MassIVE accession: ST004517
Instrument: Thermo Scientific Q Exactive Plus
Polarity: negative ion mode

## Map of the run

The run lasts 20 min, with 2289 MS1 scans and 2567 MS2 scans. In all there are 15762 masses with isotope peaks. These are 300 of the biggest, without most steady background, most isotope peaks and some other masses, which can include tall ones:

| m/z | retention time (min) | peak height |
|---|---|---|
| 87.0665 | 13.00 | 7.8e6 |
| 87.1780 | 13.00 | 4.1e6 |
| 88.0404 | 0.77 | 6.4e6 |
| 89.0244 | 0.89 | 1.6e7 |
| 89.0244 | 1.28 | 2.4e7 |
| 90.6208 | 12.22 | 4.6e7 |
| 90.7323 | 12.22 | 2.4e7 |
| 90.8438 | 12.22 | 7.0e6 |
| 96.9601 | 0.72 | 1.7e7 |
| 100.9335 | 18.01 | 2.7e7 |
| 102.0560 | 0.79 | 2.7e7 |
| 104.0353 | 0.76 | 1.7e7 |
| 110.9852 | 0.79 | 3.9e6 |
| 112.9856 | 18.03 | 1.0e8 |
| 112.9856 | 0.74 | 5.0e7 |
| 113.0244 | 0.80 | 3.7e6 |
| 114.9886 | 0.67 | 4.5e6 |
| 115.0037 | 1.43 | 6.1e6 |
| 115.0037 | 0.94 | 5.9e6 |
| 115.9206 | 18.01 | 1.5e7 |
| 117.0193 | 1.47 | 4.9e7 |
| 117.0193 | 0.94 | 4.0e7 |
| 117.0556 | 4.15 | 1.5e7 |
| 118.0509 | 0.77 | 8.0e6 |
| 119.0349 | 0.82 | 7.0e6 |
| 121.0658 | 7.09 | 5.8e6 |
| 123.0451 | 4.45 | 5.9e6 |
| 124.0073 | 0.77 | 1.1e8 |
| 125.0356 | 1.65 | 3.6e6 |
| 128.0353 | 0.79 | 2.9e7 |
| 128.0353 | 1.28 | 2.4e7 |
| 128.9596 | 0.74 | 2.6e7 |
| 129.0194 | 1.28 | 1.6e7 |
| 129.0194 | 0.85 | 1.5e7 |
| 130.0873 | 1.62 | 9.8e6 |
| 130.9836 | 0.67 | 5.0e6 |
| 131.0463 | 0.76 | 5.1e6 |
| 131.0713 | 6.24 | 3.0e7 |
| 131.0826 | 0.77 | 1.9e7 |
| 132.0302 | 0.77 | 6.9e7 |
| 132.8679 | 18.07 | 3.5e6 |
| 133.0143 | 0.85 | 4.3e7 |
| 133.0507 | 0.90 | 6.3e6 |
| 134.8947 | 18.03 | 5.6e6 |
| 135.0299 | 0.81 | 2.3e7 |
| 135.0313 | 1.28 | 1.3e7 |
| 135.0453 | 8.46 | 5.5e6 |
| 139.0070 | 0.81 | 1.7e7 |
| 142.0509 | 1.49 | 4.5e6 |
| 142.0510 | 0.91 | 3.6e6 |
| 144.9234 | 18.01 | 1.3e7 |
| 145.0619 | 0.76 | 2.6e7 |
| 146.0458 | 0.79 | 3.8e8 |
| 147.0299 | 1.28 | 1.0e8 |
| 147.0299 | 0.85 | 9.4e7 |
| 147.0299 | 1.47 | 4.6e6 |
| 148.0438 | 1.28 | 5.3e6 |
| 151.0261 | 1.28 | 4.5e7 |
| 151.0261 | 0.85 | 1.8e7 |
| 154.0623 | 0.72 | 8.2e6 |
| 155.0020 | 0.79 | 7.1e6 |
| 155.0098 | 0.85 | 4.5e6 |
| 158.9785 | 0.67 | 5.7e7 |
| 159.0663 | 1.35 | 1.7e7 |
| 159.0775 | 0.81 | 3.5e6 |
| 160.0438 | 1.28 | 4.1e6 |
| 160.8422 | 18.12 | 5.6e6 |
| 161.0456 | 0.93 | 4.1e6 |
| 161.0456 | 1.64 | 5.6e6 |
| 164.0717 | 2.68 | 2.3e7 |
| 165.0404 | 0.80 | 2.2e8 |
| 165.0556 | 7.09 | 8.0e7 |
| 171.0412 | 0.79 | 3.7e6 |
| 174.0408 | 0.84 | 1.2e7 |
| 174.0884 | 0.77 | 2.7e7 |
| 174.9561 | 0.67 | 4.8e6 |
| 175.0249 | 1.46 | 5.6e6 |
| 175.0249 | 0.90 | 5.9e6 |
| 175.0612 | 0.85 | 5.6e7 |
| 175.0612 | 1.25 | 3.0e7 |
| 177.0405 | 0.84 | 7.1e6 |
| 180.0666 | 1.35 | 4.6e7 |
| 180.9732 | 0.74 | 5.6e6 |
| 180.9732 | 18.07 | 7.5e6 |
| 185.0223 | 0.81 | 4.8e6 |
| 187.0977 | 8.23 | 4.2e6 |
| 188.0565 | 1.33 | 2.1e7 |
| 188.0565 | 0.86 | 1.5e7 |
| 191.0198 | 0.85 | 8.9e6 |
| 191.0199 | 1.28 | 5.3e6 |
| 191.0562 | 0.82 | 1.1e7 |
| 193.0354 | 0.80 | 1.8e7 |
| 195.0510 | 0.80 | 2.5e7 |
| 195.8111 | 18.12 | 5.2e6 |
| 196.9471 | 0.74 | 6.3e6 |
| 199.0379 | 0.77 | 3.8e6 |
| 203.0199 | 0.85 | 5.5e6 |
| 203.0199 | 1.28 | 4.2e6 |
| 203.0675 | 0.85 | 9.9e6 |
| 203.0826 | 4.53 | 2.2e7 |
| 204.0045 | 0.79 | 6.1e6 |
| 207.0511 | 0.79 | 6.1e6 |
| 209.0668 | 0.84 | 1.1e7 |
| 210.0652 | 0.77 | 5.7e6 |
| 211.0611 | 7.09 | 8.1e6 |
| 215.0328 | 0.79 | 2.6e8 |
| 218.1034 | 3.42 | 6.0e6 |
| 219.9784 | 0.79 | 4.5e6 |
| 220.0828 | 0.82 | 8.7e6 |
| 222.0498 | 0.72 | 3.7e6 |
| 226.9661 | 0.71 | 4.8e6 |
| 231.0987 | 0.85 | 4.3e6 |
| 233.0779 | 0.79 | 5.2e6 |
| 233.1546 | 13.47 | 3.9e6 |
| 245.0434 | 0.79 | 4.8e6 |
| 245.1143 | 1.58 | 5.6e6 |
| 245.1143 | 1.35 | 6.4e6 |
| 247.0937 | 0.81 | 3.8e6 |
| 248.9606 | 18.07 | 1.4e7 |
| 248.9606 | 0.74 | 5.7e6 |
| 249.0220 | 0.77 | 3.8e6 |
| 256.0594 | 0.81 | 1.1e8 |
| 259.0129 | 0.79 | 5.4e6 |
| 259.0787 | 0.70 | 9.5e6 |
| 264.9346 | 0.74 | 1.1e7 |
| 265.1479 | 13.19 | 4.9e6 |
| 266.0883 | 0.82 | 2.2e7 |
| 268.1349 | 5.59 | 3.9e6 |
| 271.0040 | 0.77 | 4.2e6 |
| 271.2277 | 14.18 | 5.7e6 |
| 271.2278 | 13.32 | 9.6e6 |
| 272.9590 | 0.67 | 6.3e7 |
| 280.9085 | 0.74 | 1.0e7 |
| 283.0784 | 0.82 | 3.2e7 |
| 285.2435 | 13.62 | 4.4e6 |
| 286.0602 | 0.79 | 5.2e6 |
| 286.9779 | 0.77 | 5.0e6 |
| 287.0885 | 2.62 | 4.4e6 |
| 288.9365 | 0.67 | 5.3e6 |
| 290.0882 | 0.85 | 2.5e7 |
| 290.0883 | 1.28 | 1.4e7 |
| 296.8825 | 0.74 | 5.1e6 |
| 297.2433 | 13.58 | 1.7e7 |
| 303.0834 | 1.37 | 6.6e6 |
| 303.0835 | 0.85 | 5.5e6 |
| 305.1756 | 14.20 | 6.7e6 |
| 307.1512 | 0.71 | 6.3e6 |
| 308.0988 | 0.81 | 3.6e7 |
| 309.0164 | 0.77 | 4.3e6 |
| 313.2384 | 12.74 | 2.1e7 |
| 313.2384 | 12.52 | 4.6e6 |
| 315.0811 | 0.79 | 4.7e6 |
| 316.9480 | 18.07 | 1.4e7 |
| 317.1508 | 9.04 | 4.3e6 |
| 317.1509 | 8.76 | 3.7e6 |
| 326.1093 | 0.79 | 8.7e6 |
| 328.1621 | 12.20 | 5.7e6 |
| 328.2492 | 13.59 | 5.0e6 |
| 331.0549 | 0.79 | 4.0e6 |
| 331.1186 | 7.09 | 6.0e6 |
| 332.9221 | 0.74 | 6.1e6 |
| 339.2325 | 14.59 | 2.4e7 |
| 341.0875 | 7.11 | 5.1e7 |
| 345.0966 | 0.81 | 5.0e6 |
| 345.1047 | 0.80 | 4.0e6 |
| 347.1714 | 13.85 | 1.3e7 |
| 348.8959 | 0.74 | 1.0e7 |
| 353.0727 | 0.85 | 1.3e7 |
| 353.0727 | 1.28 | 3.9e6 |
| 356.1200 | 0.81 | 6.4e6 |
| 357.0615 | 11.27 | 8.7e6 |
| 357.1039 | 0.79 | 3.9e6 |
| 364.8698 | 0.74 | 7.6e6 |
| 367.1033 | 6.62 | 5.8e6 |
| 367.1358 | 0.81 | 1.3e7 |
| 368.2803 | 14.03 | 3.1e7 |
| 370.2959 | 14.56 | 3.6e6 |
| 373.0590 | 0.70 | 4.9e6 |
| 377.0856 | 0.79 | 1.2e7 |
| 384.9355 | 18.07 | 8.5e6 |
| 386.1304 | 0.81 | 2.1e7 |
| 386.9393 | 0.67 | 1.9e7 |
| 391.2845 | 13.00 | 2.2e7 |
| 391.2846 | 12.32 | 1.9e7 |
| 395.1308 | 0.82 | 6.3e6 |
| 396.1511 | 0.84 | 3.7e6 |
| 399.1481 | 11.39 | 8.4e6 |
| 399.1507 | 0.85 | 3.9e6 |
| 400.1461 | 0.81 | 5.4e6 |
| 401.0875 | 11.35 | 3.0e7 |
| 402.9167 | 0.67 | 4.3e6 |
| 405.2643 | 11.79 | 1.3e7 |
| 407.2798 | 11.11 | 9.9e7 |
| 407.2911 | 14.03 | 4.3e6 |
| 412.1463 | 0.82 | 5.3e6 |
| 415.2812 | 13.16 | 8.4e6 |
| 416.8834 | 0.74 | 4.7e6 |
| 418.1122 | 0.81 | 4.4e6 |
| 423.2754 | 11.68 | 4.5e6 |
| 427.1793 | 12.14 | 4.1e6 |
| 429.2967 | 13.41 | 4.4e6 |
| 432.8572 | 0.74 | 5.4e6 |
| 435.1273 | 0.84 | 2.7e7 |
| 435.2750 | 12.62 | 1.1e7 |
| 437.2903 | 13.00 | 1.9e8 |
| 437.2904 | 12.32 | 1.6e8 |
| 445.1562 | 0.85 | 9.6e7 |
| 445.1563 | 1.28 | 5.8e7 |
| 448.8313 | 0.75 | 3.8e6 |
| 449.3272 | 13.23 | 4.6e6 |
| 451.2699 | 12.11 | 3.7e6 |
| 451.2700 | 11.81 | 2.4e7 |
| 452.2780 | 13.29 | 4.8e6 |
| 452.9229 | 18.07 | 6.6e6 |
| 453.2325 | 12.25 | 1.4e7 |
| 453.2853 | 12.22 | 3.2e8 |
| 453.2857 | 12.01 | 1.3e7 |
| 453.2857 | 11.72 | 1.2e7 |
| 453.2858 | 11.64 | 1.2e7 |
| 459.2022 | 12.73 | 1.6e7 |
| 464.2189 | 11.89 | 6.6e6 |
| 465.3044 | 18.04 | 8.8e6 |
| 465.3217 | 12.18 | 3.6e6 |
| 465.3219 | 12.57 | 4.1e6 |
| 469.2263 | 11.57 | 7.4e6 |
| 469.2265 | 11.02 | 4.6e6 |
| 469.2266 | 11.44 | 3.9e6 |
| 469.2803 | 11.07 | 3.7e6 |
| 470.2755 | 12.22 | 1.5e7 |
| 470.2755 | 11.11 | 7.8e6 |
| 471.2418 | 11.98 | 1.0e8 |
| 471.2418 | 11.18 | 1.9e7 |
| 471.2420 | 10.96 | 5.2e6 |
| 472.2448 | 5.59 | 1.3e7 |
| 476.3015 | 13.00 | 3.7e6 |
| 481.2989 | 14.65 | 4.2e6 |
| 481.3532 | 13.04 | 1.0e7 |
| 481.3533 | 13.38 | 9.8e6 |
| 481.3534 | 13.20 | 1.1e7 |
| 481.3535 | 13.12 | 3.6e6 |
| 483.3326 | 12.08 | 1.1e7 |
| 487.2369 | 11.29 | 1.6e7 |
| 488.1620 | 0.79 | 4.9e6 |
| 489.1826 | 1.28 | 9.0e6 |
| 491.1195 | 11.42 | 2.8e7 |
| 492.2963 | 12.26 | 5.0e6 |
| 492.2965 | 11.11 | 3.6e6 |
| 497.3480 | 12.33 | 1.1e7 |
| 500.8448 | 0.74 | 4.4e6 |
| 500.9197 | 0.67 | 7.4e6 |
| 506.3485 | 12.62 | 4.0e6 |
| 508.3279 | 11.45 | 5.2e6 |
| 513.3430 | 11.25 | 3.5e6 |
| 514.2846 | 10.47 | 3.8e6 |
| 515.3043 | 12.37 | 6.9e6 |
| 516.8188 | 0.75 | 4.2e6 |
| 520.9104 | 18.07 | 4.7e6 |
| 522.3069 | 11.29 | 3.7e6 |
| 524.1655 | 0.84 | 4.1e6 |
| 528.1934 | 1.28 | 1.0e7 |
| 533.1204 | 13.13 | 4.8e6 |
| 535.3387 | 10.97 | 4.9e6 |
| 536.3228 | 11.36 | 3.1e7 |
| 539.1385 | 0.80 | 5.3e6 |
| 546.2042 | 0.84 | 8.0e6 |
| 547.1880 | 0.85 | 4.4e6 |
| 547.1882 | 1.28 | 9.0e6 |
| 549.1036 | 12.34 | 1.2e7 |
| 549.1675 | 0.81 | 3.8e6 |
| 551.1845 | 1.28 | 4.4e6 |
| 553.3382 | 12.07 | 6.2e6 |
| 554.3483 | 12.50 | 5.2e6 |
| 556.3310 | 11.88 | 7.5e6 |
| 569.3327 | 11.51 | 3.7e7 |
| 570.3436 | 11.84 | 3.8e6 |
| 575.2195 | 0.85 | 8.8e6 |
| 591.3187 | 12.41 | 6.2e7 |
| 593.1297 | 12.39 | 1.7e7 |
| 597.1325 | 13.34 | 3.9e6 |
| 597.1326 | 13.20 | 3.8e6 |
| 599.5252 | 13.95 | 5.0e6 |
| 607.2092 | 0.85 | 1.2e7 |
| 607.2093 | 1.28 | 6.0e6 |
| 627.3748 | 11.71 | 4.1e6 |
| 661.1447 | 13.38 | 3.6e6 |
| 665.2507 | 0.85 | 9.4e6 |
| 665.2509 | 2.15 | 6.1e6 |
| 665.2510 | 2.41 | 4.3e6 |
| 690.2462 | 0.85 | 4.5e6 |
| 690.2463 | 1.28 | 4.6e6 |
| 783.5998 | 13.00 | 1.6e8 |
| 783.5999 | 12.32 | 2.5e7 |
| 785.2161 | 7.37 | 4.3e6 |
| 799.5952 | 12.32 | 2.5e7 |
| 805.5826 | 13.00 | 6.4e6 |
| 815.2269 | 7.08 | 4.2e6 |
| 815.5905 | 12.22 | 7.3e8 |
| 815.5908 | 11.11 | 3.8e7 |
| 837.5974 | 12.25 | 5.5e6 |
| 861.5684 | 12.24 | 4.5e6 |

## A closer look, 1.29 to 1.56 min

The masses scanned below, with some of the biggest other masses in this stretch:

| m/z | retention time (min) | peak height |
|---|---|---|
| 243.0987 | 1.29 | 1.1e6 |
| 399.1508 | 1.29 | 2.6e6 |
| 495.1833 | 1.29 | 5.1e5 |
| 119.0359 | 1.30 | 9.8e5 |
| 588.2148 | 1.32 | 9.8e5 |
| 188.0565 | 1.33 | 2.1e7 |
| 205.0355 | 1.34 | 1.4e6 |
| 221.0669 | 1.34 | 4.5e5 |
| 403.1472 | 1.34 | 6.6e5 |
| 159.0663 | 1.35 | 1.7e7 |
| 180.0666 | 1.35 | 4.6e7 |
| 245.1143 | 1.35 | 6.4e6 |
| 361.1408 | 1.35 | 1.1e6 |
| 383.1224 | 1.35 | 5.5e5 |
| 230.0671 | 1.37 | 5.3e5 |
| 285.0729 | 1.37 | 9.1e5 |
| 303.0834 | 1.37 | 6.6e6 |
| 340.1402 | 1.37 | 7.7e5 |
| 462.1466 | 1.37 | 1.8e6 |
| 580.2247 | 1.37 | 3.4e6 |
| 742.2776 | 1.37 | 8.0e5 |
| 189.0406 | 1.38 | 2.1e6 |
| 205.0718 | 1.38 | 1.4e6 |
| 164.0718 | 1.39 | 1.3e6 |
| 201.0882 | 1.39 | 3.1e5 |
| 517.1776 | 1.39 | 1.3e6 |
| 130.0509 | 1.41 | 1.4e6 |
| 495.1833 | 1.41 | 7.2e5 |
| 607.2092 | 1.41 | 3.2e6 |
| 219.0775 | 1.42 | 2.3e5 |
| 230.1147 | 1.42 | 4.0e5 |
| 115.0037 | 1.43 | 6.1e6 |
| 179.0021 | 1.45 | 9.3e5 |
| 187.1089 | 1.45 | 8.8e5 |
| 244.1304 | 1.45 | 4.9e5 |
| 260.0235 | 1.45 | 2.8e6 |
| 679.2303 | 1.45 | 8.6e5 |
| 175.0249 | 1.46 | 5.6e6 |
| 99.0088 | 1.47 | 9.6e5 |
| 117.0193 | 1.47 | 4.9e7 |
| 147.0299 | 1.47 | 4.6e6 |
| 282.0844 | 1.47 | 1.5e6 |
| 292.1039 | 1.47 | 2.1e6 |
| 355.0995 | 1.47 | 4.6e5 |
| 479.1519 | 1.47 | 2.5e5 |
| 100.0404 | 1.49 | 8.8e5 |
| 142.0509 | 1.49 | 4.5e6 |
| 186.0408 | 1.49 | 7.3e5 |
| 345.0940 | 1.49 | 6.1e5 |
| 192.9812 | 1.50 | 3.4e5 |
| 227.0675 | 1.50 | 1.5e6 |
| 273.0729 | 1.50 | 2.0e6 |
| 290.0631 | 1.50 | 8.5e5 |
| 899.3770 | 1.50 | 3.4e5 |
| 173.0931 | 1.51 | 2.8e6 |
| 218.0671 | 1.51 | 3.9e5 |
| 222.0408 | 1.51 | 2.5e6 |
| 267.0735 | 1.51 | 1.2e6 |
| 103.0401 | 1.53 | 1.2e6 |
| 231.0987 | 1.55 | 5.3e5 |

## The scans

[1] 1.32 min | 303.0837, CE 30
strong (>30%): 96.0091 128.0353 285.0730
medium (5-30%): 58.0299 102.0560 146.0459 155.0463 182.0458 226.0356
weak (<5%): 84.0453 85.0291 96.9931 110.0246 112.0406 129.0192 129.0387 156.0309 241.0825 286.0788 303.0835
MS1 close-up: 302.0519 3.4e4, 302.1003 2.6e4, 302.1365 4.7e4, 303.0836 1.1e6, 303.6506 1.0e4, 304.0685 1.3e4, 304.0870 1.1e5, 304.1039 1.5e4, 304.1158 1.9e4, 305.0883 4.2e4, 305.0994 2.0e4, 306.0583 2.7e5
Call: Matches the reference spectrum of spaglumic acid. Formula C11H16N2O8, ion [M-H]-, structure CC(=O)NC(CC(=O)O)C(=O)NC(CCC(=O)O)C(=O)O. (Carboxylic acids and derivatives).
Peak formulas, by exact mass: m/z 303.0835 C11H15N2O8- (precursor); m/z 285.0730 C11H13N2O7- loss of H2O; m/z 241.0825 C10H13N2O5- loss of CH2O3; m/z 226.0356 C9H8NO6- loss of C2H7NO2; m/z 182.0458 C8H8NO4-; m/z 156.0309 C6H6NO4- (piece *C(=O)C(CC(=O)O)NC(C)=O); m/z 155.0463 C6H7N2O3-; m/z 146.0459 C5H8NO4- (piece *NC(CCC(=O)O)C(=O)O); m/z 129.0192 C5H5O4- (piece *C(CCC(=O)O)C(=O)O); m/z 128.0353 C5H6NO3- (piece *C(CC(=O)O)NC(C)=O); m/z 112.0406 C5H6NO2-; m/z 102.0560 C4H8NO2-; m/z 96.9931 C4HO3-; m/z 96.0091 C4H2NO2-; m/z 84.0453 C4H6NO-; m/z 58.0299 C2H4NO-

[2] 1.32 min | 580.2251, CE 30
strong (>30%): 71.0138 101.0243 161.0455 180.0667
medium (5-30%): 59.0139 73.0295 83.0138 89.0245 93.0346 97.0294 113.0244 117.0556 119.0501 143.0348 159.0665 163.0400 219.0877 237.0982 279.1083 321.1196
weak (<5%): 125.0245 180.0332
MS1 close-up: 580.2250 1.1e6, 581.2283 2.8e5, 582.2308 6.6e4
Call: Formula only (level 4): ion C24H38NO15-; adduct uncertain.
Peak formulas, by exact mass: m/z 321.1196 C13H21O9-; m/z 279.1083 C11H19O8-; m/z 237.0982 C9H17O7-; m/z 219.0877 C9H15O6-; m/z 180.0667 C9H10NO3-; m/z 163.0400 C9H7O3-; m/z 161.0455 C6H9O5-; m/z 159.0665 C7H11O4-; m/z 143.0348 C6H7O4-; m/z 125.0245 C6H5O3-; m/z 119.0501 C8H7O-; m/z 117.0556 C5H9O3-; m/z 113.0244 C5H5O3-; m/z 101.0243 C4H5O3-; m/z 97.0294 C5H5O2-; m/z 93.0346 C6H5O-; m/z 89.0245 C3H5O3-; m/z 83.0138 C4H3O2-; m/z 73.0295 C3H5O2-; m/z 71.0138 C3H3O2-; m/z 59.0139 C2H3O2-

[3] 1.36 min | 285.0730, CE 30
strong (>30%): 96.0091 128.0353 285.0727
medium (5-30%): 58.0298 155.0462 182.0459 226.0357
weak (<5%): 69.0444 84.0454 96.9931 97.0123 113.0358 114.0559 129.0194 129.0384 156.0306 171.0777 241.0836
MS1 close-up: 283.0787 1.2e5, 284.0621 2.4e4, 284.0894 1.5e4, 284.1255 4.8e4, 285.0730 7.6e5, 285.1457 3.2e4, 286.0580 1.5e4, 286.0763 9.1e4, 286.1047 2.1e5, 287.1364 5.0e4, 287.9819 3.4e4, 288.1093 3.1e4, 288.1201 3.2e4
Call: Comes out with scan 1, and the two masses fit one molecule, C11H16N2O8, as [M-H]- there and [M-H-H2O]- here. The ion is then C11H13N2O7-.
Peak formulas, by exact mass: m/z 285.0727 C11H13N2O7- (precursor); m/z 226.0357 C9H8NO6- loss of C2H5NO; m/z 182.0459 C8H8NO4-; m/z 155.0462 C6H7N2O3-; m/z 128.0353 C5H6NO3-; m/z 96.0091 C4H2NO2-; m/z 58.0298 C2H4NO-

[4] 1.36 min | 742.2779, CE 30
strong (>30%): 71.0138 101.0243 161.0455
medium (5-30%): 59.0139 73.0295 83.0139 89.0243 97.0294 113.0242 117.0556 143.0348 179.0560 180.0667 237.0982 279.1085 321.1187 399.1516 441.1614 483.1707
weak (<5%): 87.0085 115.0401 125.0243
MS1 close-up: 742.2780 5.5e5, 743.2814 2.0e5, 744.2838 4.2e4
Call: Best ion formula, uncertain: C30H48NO20-. (p = 0.55).
Peak formulas, by exact mass: m/z 483.1707 C19H31O14-; m/z 441.1614 C17H29O13-; m/z 399.1516 C15H27O12-; m/z 321.1187 C13H21O9-; m/z 279.1085 C11H19O8-; m/z 237.0982 C9H17O7-; m/z 180.0667 C9H10NO3-; m/z 179.0560 C6H11O6-; m/z 161.0455 C6H9O5-; m/z 143.0348 C6H7O4-; m/z 125.0243 C6H5O3-; m/z 117.0556 C5H9O3-; m/z 115.0401 C5H7O3-; m/z 113.0242 C5H5O3-; m/z 101.0243 C4H5O3-; m/z 97.0294 C5H5O2-; m/z 89.0243 C3H5O3-; m/z 87.0085 C3H3O3-; m/z 83.0139 C4H3O2-; m/z 73.0295 C3H5O2-; m/z 71.0138 C3H3O2-; m/z 59.0139 C2H3O2-

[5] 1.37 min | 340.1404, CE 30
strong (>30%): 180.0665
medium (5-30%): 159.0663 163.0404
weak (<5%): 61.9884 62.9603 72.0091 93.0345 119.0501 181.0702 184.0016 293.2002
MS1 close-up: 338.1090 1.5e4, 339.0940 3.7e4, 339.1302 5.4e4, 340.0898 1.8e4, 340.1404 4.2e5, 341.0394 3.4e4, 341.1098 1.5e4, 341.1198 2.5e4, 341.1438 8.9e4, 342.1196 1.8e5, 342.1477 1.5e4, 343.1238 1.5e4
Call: Ion formula C16H22NO7-; adduct and structure open. (p = 0.99). Likely class: Carboxylic acids and derivatives.
Peak formulas, by exact mass: m/z 180.0665 C9H10NO3-; m/z 163.0404 C9H7O3-; m/z 159.0663 C7H11O4-

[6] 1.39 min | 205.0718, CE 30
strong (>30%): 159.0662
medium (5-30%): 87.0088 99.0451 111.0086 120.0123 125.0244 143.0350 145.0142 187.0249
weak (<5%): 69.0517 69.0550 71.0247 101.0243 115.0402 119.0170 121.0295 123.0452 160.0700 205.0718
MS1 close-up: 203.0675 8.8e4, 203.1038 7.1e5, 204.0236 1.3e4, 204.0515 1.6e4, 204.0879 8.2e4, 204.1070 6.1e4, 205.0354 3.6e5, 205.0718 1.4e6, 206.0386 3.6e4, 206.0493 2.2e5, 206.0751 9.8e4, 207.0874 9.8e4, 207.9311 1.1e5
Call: Ion formula C8H13O6-; adduct and structure open. (p = 1.00).
Peak formulas, by exact mass: m/z 205.0718 C8H13O6- (precursor); m/z 159.0662 C7H11O4- loss of CH2O2; m/z 145.0142 C5H5O5- loss of C3H8O; m/z 143.0350 C6H7O4- loss of C2H6O2; m/z 125.0244 C6H5O3-; m/z 121.0295 C7H5O2-; m/z 111.0086 C5H3O3-; m/z 99.0451 C5H7O2-; m/z 87.0088 C3H3O3-

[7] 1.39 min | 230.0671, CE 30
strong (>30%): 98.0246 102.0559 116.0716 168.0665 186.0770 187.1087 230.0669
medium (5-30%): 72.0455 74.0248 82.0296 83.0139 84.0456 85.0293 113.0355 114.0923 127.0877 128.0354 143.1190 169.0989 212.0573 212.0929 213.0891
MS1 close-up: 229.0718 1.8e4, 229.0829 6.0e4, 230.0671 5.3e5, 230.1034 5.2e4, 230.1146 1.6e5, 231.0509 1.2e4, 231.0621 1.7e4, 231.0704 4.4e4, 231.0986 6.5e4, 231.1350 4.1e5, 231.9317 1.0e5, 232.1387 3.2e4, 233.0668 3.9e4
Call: Ion formula C9H12NO6-; adduct and structure open. (p = 1.00). Likely class: Carboxylic acids and derivatives.
Peak formulas, by exact mass: m/z 230.0669 C9H12NO6- (precursor); m/z 186.0770 C8H12NO4- loss of CO2; m/z 168.0665 C8H10NO3- loss of CH2O3; m/z 128.0354 C5H6NO3-; m/z 116.0716 C5H10NO2-; m/z 114.0923 C6H12NO-; m/z 102.0559 C4H8NO2-; m/z 98.0246 C4H4NO2-; m/z 85.0293 C4H5O2-; m/z 84.0456 C4H6NO-; m/z 83.0139 C4H3O2-; m/z 82.0296 C4H4NO-; m/z 74.0248 C2H4NO2-; m/z 72.0455 C3H6NO-

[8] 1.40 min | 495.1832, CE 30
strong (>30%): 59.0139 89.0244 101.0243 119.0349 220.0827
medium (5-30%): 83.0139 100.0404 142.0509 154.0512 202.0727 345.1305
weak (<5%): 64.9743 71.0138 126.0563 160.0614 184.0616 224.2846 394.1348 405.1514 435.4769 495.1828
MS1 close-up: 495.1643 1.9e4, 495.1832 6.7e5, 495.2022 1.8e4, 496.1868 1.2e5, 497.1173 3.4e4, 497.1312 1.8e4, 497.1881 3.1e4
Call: Ion formula C19H31N2O13-; adduct and structure open. (p = 0.94). Likely class: Organooxygen compounds.
Peak formulas, by exact mass: m/z 495.1828 C19H31N2O13- (precursor); m/z 405.1514 C16H25N2O10- loss of C3H6O3; m/z 345.1305 C14H21N2O8-; m/z 220.0827 C8H14NO6-; m/z 202.0727 C8H12NO5-; m/z 184.0616 C8H10NO4-; m/z 154.0512 C7H8NO3-; m/z 142.0509 C6H8NO3-; m/z 119.0349 C4H7O4-; m/z 101.0243 C4H5O3-; m/z 100.0404 C4H6NO2-; m/z 89.0244 C3H5O3-; m/z 83.0139 C4H3O2-; m/z 71.0138 C3H3O2-; m/z 59.0139 C2H3O2-

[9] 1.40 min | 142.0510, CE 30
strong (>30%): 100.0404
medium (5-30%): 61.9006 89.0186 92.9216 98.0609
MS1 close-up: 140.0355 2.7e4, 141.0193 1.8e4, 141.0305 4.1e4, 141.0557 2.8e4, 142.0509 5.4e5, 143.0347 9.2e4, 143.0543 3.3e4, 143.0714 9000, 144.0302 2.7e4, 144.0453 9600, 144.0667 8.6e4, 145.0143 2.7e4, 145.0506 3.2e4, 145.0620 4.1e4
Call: Likely formula C6H9NO3 ([M-H]-, ion C6H8NO3-). (p = 0.90).
Ranked candidates for C6H9NO3 [M-H]-: 0.35 1-acetylazetidine-2-carboxylic acid, CC(=O)N1CCC1C(=O)O; 0.04 1-acetylazetidine-3-carboxylic acid, CC(=O)N1CC(C(=O)O)C1; 0.61 something else
Peak formulas, by exact mass: m/z 100.0404 C4H6NO2- loss of C2H2O; m/z 98.0609 C5H8NO- loss of CO2

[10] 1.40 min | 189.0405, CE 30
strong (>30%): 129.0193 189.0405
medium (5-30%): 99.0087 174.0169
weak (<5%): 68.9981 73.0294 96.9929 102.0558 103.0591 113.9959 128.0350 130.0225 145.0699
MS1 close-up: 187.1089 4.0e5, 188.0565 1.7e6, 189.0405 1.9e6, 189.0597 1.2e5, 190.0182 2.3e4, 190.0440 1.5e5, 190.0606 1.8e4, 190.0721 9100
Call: Ion formula C7H9O6-; adduct and structure open. (p = 1.00).
Peak formulas, by exact mass: m/z 189.0405 C7H9O6- (precursor); m/z 174.0169 C6H6O6-•; m/z 129.0193 C5H5O4- loss of C2H4O2; m/z 99.0087 C4H3O3- loss of C3H6O3

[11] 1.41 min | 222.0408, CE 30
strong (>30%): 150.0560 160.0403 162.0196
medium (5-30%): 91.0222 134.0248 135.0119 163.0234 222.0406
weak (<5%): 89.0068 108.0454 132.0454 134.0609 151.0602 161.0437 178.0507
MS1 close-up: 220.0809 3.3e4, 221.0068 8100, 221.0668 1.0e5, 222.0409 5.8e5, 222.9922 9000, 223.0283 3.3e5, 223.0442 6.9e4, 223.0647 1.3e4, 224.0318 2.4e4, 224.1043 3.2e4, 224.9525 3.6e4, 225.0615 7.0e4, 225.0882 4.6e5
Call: Ion formula C10H8NO5-; adduct and structure open. (p = 1.00).
Peak formulas, by exact mass: m/z 222.0406 C10H8NO5- (precursor); m/z 160.0403 C9H6NO2- loss of CH2O3; m/z 150.0560 C8H8NO2- loss of C2O3; m/z 134.0609 C8H8NO- loss of C2O4; m/z 134.0248 C7H4NO2- loss of C3H4O3; m/z 108.0454 C6H6NO-

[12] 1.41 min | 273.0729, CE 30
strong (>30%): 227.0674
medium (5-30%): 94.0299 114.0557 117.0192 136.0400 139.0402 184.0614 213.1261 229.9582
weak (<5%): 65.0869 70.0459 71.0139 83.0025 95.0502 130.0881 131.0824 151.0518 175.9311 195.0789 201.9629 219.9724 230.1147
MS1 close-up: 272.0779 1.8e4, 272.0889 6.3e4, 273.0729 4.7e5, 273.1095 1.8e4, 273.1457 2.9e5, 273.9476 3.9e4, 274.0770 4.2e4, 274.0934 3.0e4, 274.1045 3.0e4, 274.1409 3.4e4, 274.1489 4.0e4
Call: Ion formula C10H13N2O7-; adduct and structure open. (p = 1.00).
Peak formulas, by exact mass: m/z 227.0674 C9H11N2O5- loss of CH2O2; m/z 184.0614 C8H10NO4- loss of C2H3NO3; m/z 151.0518 C7H7N2O2-; m/z 139.0402 C7H7O3-; m/z 136.0400 C7H6NO2-; m/z 117.0192 C4H5O4-; m/z 114.0557 C5H8NO2-; m/z 94.0299 C5H4NO-; m/z 71.0139 C3H3O2-

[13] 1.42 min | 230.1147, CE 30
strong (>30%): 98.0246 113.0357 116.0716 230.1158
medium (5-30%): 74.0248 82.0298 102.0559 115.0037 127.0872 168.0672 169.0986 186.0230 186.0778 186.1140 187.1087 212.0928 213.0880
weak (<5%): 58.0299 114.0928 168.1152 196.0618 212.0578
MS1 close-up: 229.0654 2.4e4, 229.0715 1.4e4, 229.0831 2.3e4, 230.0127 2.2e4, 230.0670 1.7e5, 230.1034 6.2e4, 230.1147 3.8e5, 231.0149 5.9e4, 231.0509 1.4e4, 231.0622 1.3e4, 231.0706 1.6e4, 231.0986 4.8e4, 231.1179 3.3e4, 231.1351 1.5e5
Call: Ion formula C9H16N3O4-; adduct and structure open. (p = 1.00). Likely class: Carboxylic acids and derivatives.
Peak formulas, by exact mass: m/z 230.1158 C9H16N3O4- (precursor); m/z 213.0880 C9H13N2O4- loss of NH3; m/z 187.1087 C8H15N2O3- loss of HNCO; m/z 186.0778 C8H12NO4- loss of CH4N2; m/z 169.0986 C8H13N2O2- loss of CH3NO2; m/z 168.0672 C8H10NO3- loss of CH6N2O; m/z 127.0872 C6H11N2O-; m/z 116.0716 C5H10NO2-; m/z 115.0037 C4H3O4-; m/z 114.0928 C6H12NO-; m/z 113.0357 C4H5N2O2-; m/z 102.0559 C4H8NO2-; m/z 98.0246 C4H4NO2-; m/z 82.0298 C4H4NO-; m/z 74.0248 C2H4NO2-; m/z 58.0299 C2H4NO-

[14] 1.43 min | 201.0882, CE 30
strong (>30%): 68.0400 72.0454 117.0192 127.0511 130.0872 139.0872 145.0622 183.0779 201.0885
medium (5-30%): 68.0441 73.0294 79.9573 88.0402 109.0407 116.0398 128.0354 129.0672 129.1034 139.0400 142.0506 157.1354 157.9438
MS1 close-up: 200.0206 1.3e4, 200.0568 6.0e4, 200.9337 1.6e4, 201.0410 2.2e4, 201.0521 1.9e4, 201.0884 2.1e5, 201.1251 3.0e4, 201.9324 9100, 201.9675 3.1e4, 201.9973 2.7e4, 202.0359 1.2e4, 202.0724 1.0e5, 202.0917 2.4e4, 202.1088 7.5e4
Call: Ion formula C8H13N2O4-; adduct and structure open. (p = 1.00). Likely class: Carboxylic acids and derivatives.
Peak formulas, by exact mass: m/z 201.0885 C8H13N2O4- (precursor); m/z 183.0779 C8H11N2O3- loss of H2O; m/z 145.0622 C5H9N2O3- loss of C3H4O; m/z 142.0506 C6H8NO3- loss of C2H5NO; m/z 139.0872 C7H11N2O- loss of CH2O3; m/z 139.0400 C7H7O3- loss of CH6N2O; m/z 130.0872 C6H12NO2- loss of C2HNO2; m/z 129.1034 C6H13N2O- loss of C2O3; m/z 129.0672 C5H9N2O2- loss of C3H4O2; m/z 128.0354 C5H6NO3- loss of C3H7NO; m/z 127.0511 C5H7N2O2- loss of C3H6O2; m/z 117.0192 C4H5O4- loss of C4H8N2; m/z 109.0407 C5H5N2O- loss of C3H8O3; m/z 88.0402 C3H6NO2-; m/z 73.0294 C3H5O2-; m/z 72.0454 C3H6NO-

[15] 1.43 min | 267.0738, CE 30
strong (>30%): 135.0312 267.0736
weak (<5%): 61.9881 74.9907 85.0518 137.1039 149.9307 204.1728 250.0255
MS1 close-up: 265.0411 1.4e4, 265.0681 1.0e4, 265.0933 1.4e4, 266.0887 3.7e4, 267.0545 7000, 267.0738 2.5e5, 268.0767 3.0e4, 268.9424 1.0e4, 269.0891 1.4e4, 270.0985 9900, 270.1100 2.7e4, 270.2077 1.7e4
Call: Ion formula C10H11N4O5-; adduct and structure open. (p = 0.96).
Peak formulas, by exact mass: m/z 267.0736 C10H11N4O5- (precursor); m/z 135.0312 C5H3N4O-

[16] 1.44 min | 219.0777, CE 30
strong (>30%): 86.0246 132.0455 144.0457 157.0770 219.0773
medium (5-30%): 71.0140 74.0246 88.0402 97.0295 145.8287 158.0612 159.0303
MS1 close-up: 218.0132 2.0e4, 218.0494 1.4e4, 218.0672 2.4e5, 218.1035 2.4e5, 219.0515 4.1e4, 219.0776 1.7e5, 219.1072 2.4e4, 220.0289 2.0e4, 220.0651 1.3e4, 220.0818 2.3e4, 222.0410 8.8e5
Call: Ion formula C11H11N2O3-; adduct and structure open. (p = 1.00).
Peak formulas, by exact mass: m/z 219.0773 C11H11N2O3- (precursor); m/z 158.0612 C10H8NO- loss of CH3NO2; m/z 157.0770 C10H9N2- loss of CH2O3; m/z 144.0457 C9H6NO- loss of C2H5NO2; m/z 132.0455 C8H6NO- loss of C3H5NO2; m/z 97.0295 C5H5O2-; m/z 88.0402 C3H6NO2-; m/z 86.0246 C3H4NO2-; m/z 74.0246 C2H4NO2-; m/z 71.0140 C3H3O2-

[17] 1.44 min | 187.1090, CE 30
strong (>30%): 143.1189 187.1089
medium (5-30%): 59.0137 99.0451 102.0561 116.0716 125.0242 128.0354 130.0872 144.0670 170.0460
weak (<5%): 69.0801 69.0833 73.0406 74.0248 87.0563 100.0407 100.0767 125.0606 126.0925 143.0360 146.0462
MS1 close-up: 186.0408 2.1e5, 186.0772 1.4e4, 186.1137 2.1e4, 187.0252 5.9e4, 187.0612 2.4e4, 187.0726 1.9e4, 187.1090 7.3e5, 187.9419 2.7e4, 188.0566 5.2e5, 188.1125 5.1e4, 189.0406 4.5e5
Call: Likely formula C8H16N2O3 ([M-H]-, ion C8H15N2O3-). (p = 1.00). Likely class: Carboxylic acids and derivatives.
Ranked candidates for C8H16N2O3 [M-H]-: 0.29 Gly-Leu, CC(C)CC(NC(=O)CN)C(=O)O; 0.11 Gly-Ile, CCC(C)C(NC(=O)CN)C(=O)O; 0.04 Ala-Val, CC(N)C(=O)NC(C(=O)O)C(C)C; 0.56 something else
Peak formulas, by exact mass: m/z 187.1089 C8H15N2O3- (precursor); m/z 144.0670 C6H10NO3- loss of C2H5N; m/z 143.1189 C7H15N2O- loss of CO2; m/z 130.0872 C6H12NO2- loss of C2H3NO; m/z 128.0354 C5H6NO3- loss of C3H9N; m/z 126.0925 C7H12NO- loss of CH3NO2; m/z 116.0716 C5H10NO2- loss of C3H5NO; m/z 102.0561 C4H8NO2- loss of C4H7NO; m/z 100.0767 C5H10NO- loss of C3H5NO2; m/z 99.0451 C5H7O2- loss of C3H8N2O; m/z 87.0563 C3H7N2O-; m/z 73.0406 C2H5N2O-; m/z 59.0137 C2H3O2-

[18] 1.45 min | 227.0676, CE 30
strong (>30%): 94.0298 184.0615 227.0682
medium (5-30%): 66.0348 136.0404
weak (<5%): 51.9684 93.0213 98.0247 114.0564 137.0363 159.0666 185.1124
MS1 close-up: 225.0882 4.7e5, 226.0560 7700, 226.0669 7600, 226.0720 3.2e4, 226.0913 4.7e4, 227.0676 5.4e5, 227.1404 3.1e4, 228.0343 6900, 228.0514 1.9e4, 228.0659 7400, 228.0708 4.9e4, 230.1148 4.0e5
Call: Comes out with scan 12, and the two masses fit one molecule, C9H12N2O5, as [M+HCOO]- there and [M-H]- here. deoxyuridine, C9H12N2O5, [M-H]-, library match (level 2). SMILES O=c1nc(O)ccn1C1CC(O)C(CO)O1. Belongs to Pyrimidine nucleosides.
Peak formulas, by exact mass: m/z 227.0682 C9H11N2O5- (precursor); m/z 184.0615 C8H10NO4- loss of HNCO; m/z 137.0363 C6H5N2O2- loss of C3H6O3; m/z 136.0404 C7H6NO2- loss of C2H5NO3; m/z 94.0298 C5H4NO-; m/z 66.0348 C4H4N-

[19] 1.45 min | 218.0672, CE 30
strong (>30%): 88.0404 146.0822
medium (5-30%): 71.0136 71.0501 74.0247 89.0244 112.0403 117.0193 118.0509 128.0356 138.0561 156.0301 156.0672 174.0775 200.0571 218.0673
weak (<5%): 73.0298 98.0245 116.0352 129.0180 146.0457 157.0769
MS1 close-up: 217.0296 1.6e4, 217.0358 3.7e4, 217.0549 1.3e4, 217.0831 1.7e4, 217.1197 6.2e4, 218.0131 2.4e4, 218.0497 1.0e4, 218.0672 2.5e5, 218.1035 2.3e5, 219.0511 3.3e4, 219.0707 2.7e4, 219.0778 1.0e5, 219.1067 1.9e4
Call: Ion formula C8H12NO6-; adduct and structure open. (p = 1.00). Likely class: Carboxylic acids and derivatives.
Peak formulas, by exact mass: m/z 218.0673 C8H12NO6- (precursor); m/z 200.0571 C8H10NO5- loss of H2O; m/z 174.0775 C7H12NO4- loss of CO2; m/z 156.0672 C7H10NO3- loss of CH2O3; m/z 156.0301 C6H6NO4- loss of C2H6O2; m/z 146.0822 C6H12NO3- loss of C2O3; m/z 146.0457 C5H8NO4- loss of C3H4O2; m/z 138.0561 C7H8NO2- loss of CH4O4; m/z 128.0356 C5H6NO3- loss of C3H6O3; m/z 118.0509 C4H8NO3-; m/z 117.0193 C4H5O4-; m/z 112.0403 C5H6NO2-; m/z 98.0245 C4H4NO2-; m/z 89.0244 C3H5O3-; m/z 88.0404 C3H6NO2-; m/z 74.0247 C2H4NO2-; m/z 73.0298 C3H5O2-; m/z 71.0501 C4H7O-; m/z 71.0136 C3H3O2-

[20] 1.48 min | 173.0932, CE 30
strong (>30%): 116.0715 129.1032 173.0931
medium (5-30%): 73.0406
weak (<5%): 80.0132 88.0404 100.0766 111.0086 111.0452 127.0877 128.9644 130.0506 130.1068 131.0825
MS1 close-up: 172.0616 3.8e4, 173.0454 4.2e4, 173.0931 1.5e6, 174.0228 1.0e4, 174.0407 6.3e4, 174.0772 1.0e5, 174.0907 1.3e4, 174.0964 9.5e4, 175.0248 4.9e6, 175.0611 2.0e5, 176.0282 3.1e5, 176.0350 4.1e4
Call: Gly-Val, C7H14N2O3, [M-H]-, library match (level 2). SMILES O=C(O)C(NC(=O)CN)C(C)C. (Organic acids and derivatives / Carboxylic acids and derivatives).
Peak formulas, by exact mass: m/z 173.0931 C7H13N2O3- (precursor); m/z 129.1032 C6H13N2O- loss of CO2; m/z 127.0877 C6H11N2O- loss of CH2O2; m/z 116.0715 C5H10NO2- (piece *NC(C(=O)O)C(C)C); m/z 100.0766 C5H10NO- loss of C2H3NO2; m/z 73.0406 C2H5N2O-

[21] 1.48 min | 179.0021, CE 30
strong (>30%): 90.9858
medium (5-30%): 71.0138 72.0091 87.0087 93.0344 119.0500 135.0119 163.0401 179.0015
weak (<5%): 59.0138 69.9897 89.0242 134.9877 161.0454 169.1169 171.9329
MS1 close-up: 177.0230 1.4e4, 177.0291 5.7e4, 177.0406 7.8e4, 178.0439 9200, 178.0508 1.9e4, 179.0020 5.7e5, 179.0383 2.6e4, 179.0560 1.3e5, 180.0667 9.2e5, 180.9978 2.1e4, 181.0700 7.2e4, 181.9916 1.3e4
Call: Ion formula C5H7O5S-; adduct and structure open. (p = 1.00).
Peak formulas, by exact mass: m/z 179.0015 C5H7O5S- (precursor); m/z 135.0119 C4H7O3S- loss of CO2; m/z 90.9858 C2H3O2S- loss of C3H4O3; m/z 87.0087 C3H3O3- loss of C2H4O2S; m/z 71.0138 C3H3O2-; m/z 59.0138 C2H3O2-

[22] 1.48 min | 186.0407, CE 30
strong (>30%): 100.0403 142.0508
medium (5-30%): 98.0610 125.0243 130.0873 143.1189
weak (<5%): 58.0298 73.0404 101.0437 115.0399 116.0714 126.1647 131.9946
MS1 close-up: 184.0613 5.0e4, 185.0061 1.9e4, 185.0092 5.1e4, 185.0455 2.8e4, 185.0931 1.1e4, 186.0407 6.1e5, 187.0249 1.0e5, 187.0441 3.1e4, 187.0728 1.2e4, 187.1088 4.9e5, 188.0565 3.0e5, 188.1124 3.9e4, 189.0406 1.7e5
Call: Likely formula C7H9NO5 ([M-H]-, ion C7H8NO5-). (p = 0.98).
Ranked candidates for C7H9NO5 [M-H]-: 0.18 2-acetamidopent-2-enedioic acid, CC(=O)NC(=CCC(=O)O)C(=O)O; 0.15 Macpca, O=C(O)CC(=O)NC1(C(=O)O)CC1; 0.67 something else
Peak formulas, by exact mass: m/z 142.0508 C6H8NO3- loss of CO2; m/z 125.0243 C6H5O3- loss of CH3NO2; m/z 100.0403 C4H6NO2- loss of C3H2O3; m/z 98.0610 C5H8NO- loss of C2O4

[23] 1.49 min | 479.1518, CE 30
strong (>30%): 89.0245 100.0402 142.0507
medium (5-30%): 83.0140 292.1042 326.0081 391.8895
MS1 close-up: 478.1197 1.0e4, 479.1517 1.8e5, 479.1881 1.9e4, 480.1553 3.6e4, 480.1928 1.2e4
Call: Best ion formula, uncertain: C18H27N2O13-. This ion alone may not settle the call. (p = 0.67).
Peak formulas, by exact mass: m/z 292.1042 C11H18NO8-; m/z 142.0507 C6H8NO3-; m/z 100.0402 C4H6NO2-; m/z 89.0245 C3H5O3-; m/z 83.0140 C4H3O2-

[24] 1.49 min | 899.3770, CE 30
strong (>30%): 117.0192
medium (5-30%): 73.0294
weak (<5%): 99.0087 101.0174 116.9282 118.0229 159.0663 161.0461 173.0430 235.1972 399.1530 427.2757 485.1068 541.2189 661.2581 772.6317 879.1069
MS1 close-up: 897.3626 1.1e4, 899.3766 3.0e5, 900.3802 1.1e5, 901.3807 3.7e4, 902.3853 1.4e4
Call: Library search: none. No confident formula.

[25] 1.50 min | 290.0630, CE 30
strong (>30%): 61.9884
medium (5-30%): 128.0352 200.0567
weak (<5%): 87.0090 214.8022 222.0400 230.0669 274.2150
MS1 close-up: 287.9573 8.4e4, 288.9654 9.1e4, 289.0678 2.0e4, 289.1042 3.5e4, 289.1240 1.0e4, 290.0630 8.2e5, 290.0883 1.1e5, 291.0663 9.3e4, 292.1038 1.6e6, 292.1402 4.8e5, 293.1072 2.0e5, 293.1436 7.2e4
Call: Comes out with scan 18, and the two masses fit one molecule, C9H12N2O5, as [M-H]- there and [M+NO3]- here. The ion is then C9H12N3O8-.
Peak formulas, by exact mass: m/z 200.0567 C8H10NO5- loss of CH2N2O3; m/z 128.0352 C5H6NO3-

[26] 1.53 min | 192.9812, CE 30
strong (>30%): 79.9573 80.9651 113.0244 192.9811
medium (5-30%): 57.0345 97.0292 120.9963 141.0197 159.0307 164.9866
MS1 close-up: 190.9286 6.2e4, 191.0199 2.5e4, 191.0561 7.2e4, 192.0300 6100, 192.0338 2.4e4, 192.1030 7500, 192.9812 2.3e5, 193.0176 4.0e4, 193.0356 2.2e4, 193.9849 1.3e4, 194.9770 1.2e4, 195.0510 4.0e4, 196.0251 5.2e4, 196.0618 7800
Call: Likely formula C5H6O6S ([M-H]-, ion C5H5O6S-). (p = 0.95).
Peak formulas, by exact mass: m/z 192.9811 C5H5O6S- (precursor); m/z 164.9866 C4H5O5S- loss of CO; m/z 120.9963 C3H5O3S- loss of C2O3; m/z 113.0244 C5H5O3- loss of SO3; m/z 97.0292 C5H5O2- loss of O4S; m/z 80.9651 HO3S-; m/z 57.0345 C3H5O-

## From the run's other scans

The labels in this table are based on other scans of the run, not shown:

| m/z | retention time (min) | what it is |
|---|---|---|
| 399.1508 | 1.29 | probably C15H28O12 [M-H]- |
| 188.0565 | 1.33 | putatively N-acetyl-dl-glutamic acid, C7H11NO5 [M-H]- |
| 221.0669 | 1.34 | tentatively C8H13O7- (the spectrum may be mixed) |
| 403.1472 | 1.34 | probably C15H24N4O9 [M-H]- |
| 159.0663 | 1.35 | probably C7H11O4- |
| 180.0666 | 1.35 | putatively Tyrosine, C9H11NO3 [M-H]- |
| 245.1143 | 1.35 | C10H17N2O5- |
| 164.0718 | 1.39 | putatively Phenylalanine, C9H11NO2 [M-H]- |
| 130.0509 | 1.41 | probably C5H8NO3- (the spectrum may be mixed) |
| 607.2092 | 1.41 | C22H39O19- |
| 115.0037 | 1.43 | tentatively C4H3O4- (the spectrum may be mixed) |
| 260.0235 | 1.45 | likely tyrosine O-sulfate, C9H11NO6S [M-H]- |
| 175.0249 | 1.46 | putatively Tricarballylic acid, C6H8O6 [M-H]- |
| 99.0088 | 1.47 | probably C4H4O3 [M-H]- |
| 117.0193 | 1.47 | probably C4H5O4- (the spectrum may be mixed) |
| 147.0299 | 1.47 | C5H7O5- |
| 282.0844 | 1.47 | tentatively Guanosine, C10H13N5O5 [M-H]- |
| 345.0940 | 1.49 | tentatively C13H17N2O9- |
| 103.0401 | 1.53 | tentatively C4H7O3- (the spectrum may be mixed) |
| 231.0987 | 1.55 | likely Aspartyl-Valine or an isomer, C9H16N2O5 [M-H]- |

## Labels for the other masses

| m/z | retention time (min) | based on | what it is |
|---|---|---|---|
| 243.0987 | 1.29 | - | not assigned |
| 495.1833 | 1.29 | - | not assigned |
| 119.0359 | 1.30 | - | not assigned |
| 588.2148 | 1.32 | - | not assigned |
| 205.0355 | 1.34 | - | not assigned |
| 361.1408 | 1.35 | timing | probably [2M-H]- of the molecule that gives 180.0666 (putatively Tyrosine) |
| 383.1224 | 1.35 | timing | probably [2M+Na-2H]- of the molecule that gives 180.0666 (putatively Tyrosine) |
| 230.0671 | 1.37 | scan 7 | C9H12NO6- |
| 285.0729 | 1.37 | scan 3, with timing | probably [M-H-H2O]- of the molecule that gives 303.0834 (putatively spaglumic acid) |
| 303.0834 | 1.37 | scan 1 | putatively spaglumic acid, C11H16N2O8 [M-H]- |
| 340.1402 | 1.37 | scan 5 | C16H22NO7- |
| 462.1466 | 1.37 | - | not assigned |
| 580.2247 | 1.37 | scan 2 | C24H38NO15- |
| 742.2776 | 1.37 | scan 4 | tentatively C30H48NO20- |
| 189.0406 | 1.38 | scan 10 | C7H9O6- |
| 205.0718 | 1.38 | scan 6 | C8H13O6- |
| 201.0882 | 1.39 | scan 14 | C8H13N2O4- |
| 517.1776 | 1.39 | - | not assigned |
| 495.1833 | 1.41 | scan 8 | C19H31N2O13- |
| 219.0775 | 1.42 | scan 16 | C11H11N2O3- |
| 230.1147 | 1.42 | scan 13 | C9H16N3O4- |
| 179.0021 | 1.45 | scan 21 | C5H7O5S- |
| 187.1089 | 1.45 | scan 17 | probably C8H16N2O3 [M-H]- |
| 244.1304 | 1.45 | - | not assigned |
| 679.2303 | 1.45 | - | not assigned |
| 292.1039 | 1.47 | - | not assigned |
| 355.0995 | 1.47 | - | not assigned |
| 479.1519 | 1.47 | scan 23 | tentatively C18H27N2O13- |
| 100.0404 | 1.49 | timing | probably an in-source fragment of the molecule that gives 142.0509 (C6H9NO3) |
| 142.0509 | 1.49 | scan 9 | probably C6H9NO3 [M-H]- |
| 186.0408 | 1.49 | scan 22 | probably C7H9NO5 [M-H]- |
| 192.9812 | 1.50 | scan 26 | probably C5H6O6S [M-H]- |
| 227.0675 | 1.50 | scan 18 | putatively deoxyuridine, C9H12N2O5 [M-H]- |
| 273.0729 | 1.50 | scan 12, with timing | probably [M+HCOO]- of the molecule that gives 227.0675 (putatively deoxyuridine) |
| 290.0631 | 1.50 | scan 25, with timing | probably [M+NO3]- of the molecule that gives 227.0675 (putatively deoxyuridine) |
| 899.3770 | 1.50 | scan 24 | not assigned |
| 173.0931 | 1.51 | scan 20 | putatively Gly-Val, C7H14N2O3 [M-H]- |
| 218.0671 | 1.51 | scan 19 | C8H12NO6- |
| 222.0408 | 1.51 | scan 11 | C10H8NO5- |
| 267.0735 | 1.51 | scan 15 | C10H11N4O5- |

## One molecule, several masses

- At 1.35 min, 3 masses probably come from one molecule, putatively Tyrosine (C9H11NO3): 180.0666 [M-H]-, 361.1408 [2M-H]- and 383.1224 [2M+Na-2H]-.
- At 1.37 min, 2 masses probably come from one molecule, putatively spaglumic acid (C11H16N2O8): 303.0834 [M-H]- and 285.0729 [M-H-H2O]-.
- At 1.49 min, 2 masses probably come from one molecule, C6H9NO3: 142.0509 [M-H]- and 100.0404 fragment.
- At 1.50 min, 3 masses probably come from one molecule, putatively deoxyuridine (C9H12N2O5): 227.0675 [M-H]-, 273.0729 [M+HCOO]- and 290.0631 [M+NO3]-.